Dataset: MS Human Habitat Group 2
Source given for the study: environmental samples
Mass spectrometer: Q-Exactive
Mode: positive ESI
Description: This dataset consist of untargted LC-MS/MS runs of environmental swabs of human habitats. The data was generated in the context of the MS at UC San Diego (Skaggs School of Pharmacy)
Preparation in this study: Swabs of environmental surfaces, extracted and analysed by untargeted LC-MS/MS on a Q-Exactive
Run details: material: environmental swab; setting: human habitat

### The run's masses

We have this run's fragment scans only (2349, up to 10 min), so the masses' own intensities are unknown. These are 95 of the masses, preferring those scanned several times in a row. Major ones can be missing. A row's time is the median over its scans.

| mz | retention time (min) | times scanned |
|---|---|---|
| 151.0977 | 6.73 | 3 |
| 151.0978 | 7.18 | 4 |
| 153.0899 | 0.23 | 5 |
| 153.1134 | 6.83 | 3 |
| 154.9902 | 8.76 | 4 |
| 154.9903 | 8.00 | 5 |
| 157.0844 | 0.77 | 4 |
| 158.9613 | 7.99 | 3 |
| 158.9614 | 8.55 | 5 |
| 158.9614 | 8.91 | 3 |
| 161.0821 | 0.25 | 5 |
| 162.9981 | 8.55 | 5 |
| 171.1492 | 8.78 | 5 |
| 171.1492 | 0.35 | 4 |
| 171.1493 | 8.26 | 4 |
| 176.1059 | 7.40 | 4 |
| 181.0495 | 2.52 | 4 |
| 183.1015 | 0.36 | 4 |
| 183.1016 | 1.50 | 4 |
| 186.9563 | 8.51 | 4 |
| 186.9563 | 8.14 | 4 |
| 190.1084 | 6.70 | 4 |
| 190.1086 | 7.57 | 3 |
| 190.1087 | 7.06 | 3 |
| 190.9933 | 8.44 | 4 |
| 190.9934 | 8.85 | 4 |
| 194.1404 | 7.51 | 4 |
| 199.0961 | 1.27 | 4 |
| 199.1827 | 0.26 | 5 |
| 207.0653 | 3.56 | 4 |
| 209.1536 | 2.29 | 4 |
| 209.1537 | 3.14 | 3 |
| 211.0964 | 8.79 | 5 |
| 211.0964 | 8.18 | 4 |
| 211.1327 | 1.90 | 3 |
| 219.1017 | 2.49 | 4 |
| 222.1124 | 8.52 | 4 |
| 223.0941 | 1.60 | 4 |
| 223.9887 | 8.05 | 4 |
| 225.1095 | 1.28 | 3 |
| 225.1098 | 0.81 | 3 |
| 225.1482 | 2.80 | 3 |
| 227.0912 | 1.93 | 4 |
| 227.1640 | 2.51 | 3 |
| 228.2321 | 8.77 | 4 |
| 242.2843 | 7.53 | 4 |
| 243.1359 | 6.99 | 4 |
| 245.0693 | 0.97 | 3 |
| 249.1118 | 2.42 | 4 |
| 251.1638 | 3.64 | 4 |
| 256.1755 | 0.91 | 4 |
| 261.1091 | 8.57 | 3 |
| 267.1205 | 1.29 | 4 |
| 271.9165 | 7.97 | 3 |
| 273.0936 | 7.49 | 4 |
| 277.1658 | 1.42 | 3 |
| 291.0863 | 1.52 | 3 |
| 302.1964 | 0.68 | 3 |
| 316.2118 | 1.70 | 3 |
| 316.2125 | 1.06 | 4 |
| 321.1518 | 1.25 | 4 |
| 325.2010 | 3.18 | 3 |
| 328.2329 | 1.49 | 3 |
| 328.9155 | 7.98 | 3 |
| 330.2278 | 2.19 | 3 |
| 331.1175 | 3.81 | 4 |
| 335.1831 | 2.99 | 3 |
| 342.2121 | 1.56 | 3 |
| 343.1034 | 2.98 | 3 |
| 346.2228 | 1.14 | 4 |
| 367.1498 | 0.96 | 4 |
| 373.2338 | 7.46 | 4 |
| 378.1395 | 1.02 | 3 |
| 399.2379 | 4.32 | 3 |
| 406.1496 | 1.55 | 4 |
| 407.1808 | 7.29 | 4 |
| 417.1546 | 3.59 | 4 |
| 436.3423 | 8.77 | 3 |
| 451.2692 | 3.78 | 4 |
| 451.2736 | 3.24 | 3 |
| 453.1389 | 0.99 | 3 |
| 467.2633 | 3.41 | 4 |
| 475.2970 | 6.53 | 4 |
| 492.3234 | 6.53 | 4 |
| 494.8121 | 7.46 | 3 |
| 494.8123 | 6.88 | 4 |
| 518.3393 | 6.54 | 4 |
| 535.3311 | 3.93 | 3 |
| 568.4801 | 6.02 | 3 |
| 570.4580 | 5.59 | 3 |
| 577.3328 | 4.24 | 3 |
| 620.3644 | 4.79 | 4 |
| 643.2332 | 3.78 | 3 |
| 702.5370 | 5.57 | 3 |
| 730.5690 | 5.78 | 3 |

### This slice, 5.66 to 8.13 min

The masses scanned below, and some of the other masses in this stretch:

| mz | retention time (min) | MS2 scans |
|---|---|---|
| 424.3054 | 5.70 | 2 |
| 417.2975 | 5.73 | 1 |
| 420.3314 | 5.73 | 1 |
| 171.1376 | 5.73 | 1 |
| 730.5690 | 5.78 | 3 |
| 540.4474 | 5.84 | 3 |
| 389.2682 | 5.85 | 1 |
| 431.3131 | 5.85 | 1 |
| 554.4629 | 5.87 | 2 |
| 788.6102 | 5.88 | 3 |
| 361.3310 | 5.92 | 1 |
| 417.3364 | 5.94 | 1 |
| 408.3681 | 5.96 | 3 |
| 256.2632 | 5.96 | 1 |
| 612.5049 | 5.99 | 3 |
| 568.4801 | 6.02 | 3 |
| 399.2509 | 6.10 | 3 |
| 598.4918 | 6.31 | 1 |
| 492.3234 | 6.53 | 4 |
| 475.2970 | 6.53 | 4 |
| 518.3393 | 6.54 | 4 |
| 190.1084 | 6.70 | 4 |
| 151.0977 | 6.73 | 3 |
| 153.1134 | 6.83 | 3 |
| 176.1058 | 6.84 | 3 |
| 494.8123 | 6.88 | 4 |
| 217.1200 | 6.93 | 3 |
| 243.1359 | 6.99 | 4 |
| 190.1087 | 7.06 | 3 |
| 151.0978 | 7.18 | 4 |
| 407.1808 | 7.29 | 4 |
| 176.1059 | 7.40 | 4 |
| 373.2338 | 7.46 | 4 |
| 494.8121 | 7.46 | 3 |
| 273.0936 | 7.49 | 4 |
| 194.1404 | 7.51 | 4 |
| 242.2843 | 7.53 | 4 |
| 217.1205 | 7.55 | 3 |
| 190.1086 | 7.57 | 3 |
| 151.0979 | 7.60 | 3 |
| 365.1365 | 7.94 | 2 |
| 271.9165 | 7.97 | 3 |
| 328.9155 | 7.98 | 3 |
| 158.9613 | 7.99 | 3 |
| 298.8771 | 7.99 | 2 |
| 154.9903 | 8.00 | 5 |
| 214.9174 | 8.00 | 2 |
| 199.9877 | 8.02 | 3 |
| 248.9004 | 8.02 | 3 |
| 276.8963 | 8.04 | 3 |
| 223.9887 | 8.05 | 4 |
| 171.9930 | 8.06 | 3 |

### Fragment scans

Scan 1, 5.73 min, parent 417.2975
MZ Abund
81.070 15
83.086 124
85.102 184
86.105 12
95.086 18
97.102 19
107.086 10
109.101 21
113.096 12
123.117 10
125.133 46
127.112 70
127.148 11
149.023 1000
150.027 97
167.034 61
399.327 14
Likely formula C26H40O4 ([M+H]+, ion C26H41O4+). Estimated probability 0.77.
Peak formulas, by exact mass:
  167.034 C8H7O4+
  149.023 C8H5O3+
  127.112 C8H15O+
  125.133 C9H17+
  85.102 C6H13+
  83.086 C6H11+
Possible structures for C26H40O4 [M+H]+ (probability):
  CCCCCC=CCCOC(=O)c1ccccc1C(=O)OCCCCCCCCC (in silico): 13%
  other: 87%

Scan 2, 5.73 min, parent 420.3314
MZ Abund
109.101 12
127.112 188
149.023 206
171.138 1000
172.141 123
The ion is C22H46NO6+. Estimated probability 0.91.
Peak formulas, by exact mass:
  171.138 C10H19O2+
  127.112 C8H15O+
Possible structures for C22H42O6 [M+NH4]+ (probability):
  Triethylene glycol bis(2-ethylhexanoate), CCCCC(CC)C(=O)OCCOCCOCCOC(=O)C(CC)CCCC: 14%
  2-[2-(2-octanoyloxyethoxy)ethoxy]ethyl octanoate, CCCCCCCC(=O)OCCOCCOCCOC(=O)CCCCCCC: 5%
  other: 81%

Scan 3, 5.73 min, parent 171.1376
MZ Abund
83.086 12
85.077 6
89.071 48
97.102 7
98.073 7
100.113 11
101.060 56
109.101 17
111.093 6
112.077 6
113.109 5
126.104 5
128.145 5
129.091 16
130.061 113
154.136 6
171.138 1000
Ion formula probably C10H19O2+. This spectrum alone may not be enough to confirm it.

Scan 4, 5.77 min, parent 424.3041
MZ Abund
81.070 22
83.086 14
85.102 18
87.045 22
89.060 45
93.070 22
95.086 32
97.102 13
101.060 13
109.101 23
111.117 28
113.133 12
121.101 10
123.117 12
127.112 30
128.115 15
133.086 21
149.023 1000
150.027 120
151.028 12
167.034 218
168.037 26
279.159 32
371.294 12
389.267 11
Likely formula C24H38O5 ([M+NH4]+, ion C24H42NO5+). Estimated probability 0.93. Class: Benzene and substituted derivatives.
Peak formulas, by exact mass:
  167.034 C8H7O4+
  149.023 C8H5O3+

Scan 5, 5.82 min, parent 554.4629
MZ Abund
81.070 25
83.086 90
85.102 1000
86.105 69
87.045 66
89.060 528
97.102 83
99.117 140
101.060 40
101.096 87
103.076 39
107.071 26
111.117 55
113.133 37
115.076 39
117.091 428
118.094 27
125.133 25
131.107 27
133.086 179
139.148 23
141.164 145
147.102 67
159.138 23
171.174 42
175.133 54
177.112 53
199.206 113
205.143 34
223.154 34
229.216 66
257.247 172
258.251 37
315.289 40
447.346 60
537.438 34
Likely formula C29H60O8 ([M+NH4]+, ion C29H64NO8+). Estimated probability 0.92.
Peak formulas, by exact mass:
  257.247 C16H33O2+
  229.216 C14H29O2+
  199.206 C13H27O+
  175.133 C9H19O3+
  171.174 C11H23O+
  147.102 C7H15O3+
  141.164 C10H21+
  117.091 C6H13O2+
  111.117 C8H15+
  101.096 C6H13O+
  99.117 C7H15+
  97.102 C7H13+
  87.045 C4H7O2+
  85.102 C6H13+
  83.086 C6H11+
Possible structures for C29H60O8 [M+NH4]+ (probability):
  CCCCCCCCCCOCC(C)OCC(C)OCC(C)OCC(C)OCC(C)OCCOCCO (in silico): 22%
  other: 78%

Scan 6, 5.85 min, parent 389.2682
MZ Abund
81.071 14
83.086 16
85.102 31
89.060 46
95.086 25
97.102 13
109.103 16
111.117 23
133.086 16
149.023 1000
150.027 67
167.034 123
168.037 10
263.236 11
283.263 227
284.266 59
The ion is C24H37O4+. Estimated probability 0.99.
Peak formulas, by exact mass:
  167.034 C8H7O4+
  149.023 C8H5O3+
Possible structures for C24H36O4 [M+H]+ (probability):
  2-O-(2-cyclohexylethyl) 1-O-octyl benzene-1,2-dicarboxylate, CCCCCCCCOC(=O)c1ccccc1C(=O)OCCC1CCCCC1: 12%
  2-O-(2-ethylcyclohexyl) 1-O-octyl benzene-1,2-dicarboxylate, CCCCCCCCOC(=O)c1ccccc1C(=O)OC1CCCCC1CC: 6%
  CCCCC(CC)COC(=O)c1ccccc1C(=O)OCCC1CCCCC1: 6%
  other: 76%

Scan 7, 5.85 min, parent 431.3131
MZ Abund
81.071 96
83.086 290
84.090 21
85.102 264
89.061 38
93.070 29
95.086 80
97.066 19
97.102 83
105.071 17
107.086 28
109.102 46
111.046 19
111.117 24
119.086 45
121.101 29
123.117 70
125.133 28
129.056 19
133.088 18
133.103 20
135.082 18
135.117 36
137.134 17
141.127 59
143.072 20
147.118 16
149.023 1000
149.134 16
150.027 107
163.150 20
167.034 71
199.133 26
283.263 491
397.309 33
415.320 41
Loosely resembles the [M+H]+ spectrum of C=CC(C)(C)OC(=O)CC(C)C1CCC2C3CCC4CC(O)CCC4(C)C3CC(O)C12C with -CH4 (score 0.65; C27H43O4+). Ranked ion formulas (unconfirmed): C25H44NaO4+ 0.17. Small ions: 141.127 C9H17O+, 123.117 C9H15+, 97.102 C7H13+, 95.086 C7H11+, 85.102 C6H13+, 83.086 C6H11+, 81.071 C6H9+.

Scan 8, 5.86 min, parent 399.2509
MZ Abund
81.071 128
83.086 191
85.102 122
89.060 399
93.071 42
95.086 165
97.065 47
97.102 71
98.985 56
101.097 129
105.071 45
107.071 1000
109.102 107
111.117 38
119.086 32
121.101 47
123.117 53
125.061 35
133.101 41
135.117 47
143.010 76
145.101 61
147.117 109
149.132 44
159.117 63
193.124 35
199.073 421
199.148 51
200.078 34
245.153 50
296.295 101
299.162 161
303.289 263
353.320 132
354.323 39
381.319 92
[M+H]+ of C18H39O7P; a weak lead is Tri(butoxyethyl)phosphate, CCCCOCCOP(=O)(OCCOCCCC)OCCOCCCC or something close to it. Estimated probability 0.51.
Peak formulas, by exact mass:
  303.289 C18H39O3+
  299.162 C12H28O6P+
  199.148 C15H19+
  199.073 C6H16O5P+
  159.117 C12H15+
  149.132 C11H17+
  147.117 C11H15+
  145.101 C11H13+
  143.010 C2H8O5P+
  135.117 C10H15+
  133.101 C10H13+
  123.117 C9H15+
  121.101 C9H13+
  109.102 C8H13+
  107.071 C4H11O3+
  105.071 C8H9+
  101.097 C6H13O+
  98.985 H4O4P+
  97.102 C7H13+
  97.065 C6H9O+
  95.086 C7H11+
  93.071 C7H9+
  89.060 C4H9O2+
  85.102 C6H13+
  83.086 C6H11+
  81.071 C6H9+
Possible structures for C18H39O7P [M+H]+ (probability):
  Tri(butoxyethyl)phosphate, CCCCOCCOP(=O)(OCCOCCCC)OCCOCCCC: 46%
  other: 54%

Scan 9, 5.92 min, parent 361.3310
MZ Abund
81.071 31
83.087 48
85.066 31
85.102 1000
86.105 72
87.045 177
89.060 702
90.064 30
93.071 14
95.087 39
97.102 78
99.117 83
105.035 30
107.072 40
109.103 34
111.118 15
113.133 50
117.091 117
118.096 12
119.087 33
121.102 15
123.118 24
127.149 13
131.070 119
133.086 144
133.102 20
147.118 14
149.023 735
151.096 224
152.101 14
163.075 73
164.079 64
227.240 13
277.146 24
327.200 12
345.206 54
The ion is C21H45O4+. Estimated probability 0.99.
Peak formulas, by exact mass:
  151.096 C6H15O4+
  131.070 C6H11O3+
  117.091 C6H13O2+
  113.133 C8H17+
  99.117 C7H15+
  97.102 C7H13+
  87.045 C4H7O2+
  85.102 C6H13+

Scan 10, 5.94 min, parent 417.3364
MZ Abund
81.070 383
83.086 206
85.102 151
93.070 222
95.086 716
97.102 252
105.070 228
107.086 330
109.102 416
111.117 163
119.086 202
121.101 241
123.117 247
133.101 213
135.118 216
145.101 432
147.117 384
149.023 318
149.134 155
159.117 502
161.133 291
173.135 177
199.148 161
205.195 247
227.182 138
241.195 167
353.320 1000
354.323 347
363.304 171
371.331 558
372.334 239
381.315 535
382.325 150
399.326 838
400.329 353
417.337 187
Likely formula C27H44O3 ([M+H]+, ion C27H45O3+). Estimated probability 0.90. Class: Steroids and steroid derivatives.
Peak formulas, by exact mass:
  417.337 C27H45O3+ precursor
  399.326 C27H43O2+
  381.315 C27H41O+
  371.331 C26H43O+
  363.304 C27H39+
  353.320 C26H41+
  241.195 C18H25+
  205.195 C15H25+
  199.148 C15H19+
  161.133 C12H17+
  159.117 C12H15+
  149.023 C8H5O3+
  147.117 C11H15+
  145.101 C11H13+
  133.101 C10H13+
  123.117 C9H15+
  121.101 C9H13+
  119.086 C9H11+
  111.117 C8H15+
  109.102 C8H13+
  107.086 C8H11+
  105.070 C8H9+
  97.102 C7H13+
  95.086 C7H11+
  93.070 C7H9+
  83.086 C6H11+
  81.070 C6H9+

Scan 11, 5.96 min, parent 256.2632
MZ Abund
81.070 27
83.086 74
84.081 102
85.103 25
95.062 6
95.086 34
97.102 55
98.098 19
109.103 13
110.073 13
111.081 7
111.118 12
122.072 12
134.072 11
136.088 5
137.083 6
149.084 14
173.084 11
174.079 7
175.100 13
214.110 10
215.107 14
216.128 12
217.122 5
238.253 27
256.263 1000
Likely formula C16H33NO ([M+H]+, ion C16H34NO+). Estimated probability 0.91.
Peak formulas, by exact mass:
  256.263 C16H34NO+ precursor
  238.253 C16H32N+
  111.118 C8H15+
  111.081 C7H11O+
  97.102 C7H13+
  95.086 C7H11+
  84.081 C5H10N+
  83.086 C6H11+
  81.070 C6H9+

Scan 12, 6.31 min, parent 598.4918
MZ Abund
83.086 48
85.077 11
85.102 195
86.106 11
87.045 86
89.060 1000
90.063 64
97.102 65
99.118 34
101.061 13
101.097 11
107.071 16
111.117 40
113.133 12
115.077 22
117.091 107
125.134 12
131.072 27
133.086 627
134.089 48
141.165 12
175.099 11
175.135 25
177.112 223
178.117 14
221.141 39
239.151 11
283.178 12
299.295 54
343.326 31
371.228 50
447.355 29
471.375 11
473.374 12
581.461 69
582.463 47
The ion is C31H68NO9+. Estimated probability 1.00.
Peak formulas, by exact mass:
  581.461 C31H65O9+
  371.228 C16H35O9+
  299.295 C19H39O2+
  117.091 C6H13O2+
  111.117 C8H15+
  97.102 C7H13+
  87.045 C4H7O2+
  85.102 C6H13+
  83.086 C6H11+

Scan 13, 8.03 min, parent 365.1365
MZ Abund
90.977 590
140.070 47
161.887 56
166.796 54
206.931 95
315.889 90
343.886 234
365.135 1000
Ion formula probably C20H22NaO5+. Another ion of the same compound would help confirm this.

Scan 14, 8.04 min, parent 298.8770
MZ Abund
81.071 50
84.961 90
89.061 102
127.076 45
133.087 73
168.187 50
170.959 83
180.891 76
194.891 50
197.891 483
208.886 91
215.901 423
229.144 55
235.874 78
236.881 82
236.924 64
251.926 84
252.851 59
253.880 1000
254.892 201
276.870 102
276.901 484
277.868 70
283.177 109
Reads as inorganic or metal-containing ion. Estimated probability 0.80.

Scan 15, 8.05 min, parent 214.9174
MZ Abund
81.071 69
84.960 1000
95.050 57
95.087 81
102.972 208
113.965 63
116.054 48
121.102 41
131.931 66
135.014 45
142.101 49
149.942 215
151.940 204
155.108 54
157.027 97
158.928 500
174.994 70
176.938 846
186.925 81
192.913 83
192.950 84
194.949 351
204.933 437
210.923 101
Reads as inorganic or metal-containing ion. Estimated probability 0.80.

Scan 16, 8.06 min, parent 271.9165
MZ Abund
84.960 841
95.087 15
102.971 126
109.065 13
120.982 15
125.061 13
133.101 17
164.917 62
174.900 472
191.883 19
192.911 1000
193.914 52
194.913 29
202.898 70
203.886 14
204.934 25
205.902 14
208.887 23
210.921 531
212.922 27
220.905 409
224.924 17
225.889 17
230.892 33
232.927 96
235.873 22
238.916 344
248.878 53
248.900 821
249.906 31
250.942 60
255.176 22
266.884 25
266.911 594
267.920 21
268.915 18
Reads as inorganic or metal-containing ion. Estimated probability 0.80.

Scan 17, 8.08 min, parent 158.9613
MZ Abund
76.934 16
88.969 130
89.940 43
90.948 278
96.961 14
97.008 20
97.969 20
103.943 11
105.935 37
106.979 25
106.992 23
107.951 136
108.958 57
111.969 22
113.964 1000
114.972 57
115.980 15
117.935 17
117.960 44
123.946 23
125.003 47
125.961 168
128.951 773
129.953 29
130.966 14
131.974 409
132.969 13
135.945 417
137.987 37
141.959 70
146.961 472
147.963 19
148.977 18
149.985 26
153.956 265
Reads as salt cluster ion. Estimated probability 0.80.

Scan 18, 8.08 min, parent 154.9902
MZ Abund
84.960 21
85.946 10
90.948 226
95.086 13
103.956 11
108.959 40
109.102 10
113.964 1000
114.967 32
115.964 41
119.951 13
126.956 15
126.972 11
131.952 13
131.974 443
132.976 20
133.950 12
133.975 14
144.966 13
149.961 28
Reads as inorganic or metal-containing ion. Estimated probability 0.80.

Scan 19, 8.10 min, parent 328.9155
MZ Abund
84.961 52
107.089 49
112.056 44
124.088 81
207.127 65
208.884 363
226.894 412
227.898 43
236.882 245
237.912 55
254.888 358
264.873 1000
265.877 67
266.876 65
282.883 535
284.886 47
Reads as inorganic or metal-containing ion. Estimated probability 0.80.

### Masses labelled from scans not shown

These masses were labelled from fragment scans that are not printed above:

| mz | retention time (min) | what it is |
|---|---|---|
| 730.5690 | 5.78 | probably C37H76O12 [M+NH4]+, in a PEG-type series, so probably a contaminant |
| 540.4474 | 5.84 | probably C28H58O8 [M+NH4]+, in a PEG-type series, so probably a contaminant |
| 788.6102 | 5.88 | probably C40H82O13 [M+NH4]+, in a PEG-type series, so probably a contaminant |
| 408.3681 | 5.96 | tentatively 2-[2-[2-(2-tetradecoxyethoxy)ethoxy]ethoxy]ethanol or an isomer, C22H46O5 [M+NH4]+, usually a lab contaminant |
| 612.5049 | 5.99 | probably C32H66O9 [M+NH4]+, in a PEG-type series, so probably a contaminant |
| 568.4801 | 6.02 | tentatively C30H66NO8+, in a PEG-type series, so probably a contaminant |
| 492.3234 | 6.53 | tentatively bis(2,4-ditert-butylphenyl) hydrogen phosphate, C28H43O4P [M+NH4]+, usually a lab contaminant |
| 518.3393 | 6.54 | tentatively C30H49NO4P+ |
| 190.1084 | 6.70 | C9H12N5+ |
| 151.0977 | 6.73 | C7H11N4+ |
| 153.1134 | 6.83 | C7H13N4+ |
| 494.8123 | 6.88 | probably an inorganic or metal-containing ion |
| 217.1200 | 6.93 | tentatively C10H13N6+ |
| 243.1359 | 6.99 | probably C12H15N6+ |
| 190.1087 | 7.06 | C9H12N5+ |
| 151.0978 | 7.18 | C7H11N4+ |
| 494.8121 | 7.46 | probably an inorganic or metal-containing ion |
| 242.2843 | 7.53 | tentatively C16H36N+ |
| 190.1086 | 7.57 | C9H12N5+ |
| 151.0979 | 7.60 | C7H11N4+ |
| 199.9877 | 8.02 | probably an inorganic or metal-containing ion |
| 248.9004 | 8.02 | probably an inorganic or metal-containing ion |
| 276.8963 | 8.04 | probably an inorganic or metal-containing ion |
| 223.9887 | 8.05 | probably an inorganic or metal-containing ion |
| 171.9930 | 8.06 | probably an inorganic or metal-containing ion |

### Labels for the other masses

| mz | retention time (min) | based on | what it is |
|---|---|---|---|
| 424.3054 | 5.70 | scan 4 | probably C24H38O5 [M+NH4]+ |
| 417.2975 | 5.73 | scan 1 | probably C26H40O4 [M+H]+ |
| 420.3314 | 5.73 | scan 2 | C22H46NO6+ |
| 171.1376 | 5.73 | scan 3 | tentatively C10H19O2+ |
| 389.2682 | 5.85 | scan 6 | C24H37O4+ |
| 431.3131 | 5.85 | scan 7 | unassigned |
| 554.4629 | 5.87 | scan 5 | probably C29H60O8 [M+NH4]+, in a PEG-type series, so probably a contaminant |
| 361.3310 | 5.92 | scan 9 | C21H45O4+ |
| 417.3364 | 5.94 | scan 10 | probably C27H44O3 [M+H]+ |
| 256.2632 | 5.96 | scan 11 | probably C16H33NO [M+H]+ |
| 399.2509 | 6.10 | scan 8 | tentatively Tri(butoxyethyl)phosphate or an isomer, C18H39O7P [M+H]+, usually a lab contaminant |
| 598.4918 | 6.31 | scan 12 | C31H68NO9+, in a PEG-type series, so probably a contaminant |
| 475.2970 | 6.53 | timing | probably [M+H]+ of the molecule that gives 492.3234 (C28H43O4P), usually a lab contaminant |
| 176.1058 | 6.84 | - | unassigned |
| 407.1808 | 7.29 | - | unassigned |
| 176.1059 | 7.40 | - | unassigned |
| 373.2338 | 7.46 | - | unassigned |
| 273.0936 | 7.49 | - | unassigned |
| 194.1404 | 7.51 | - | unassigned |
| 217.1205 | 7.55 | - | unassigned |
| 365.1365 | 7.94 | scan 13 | tentatively C20H22NaO5+ |
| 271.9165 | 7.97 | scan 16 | probably an inorganic or metal-containing ion |
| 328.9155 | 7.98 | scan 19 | probably an inorganic or metal-containing ion |
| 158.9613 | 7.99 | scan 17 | probably a salt cluster ion |
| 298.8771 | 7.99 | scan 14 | probably an inorganic or metal-containing ion |
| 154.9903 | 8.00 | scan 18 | probably an inorganic or metal-containing ion |
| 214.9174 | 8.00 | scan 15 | probably an inorganic or metal-containing ion |

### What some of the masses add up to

- At 6.53 min, 2 masses probably come from one molecule, tentatively bis(2,4-ditert-butylphenyl) hydrogen phosphate (C28H43O4P), usually a lab contaminant: 492.3234 [M+NH4]+ and 475.2970 [M+H]+.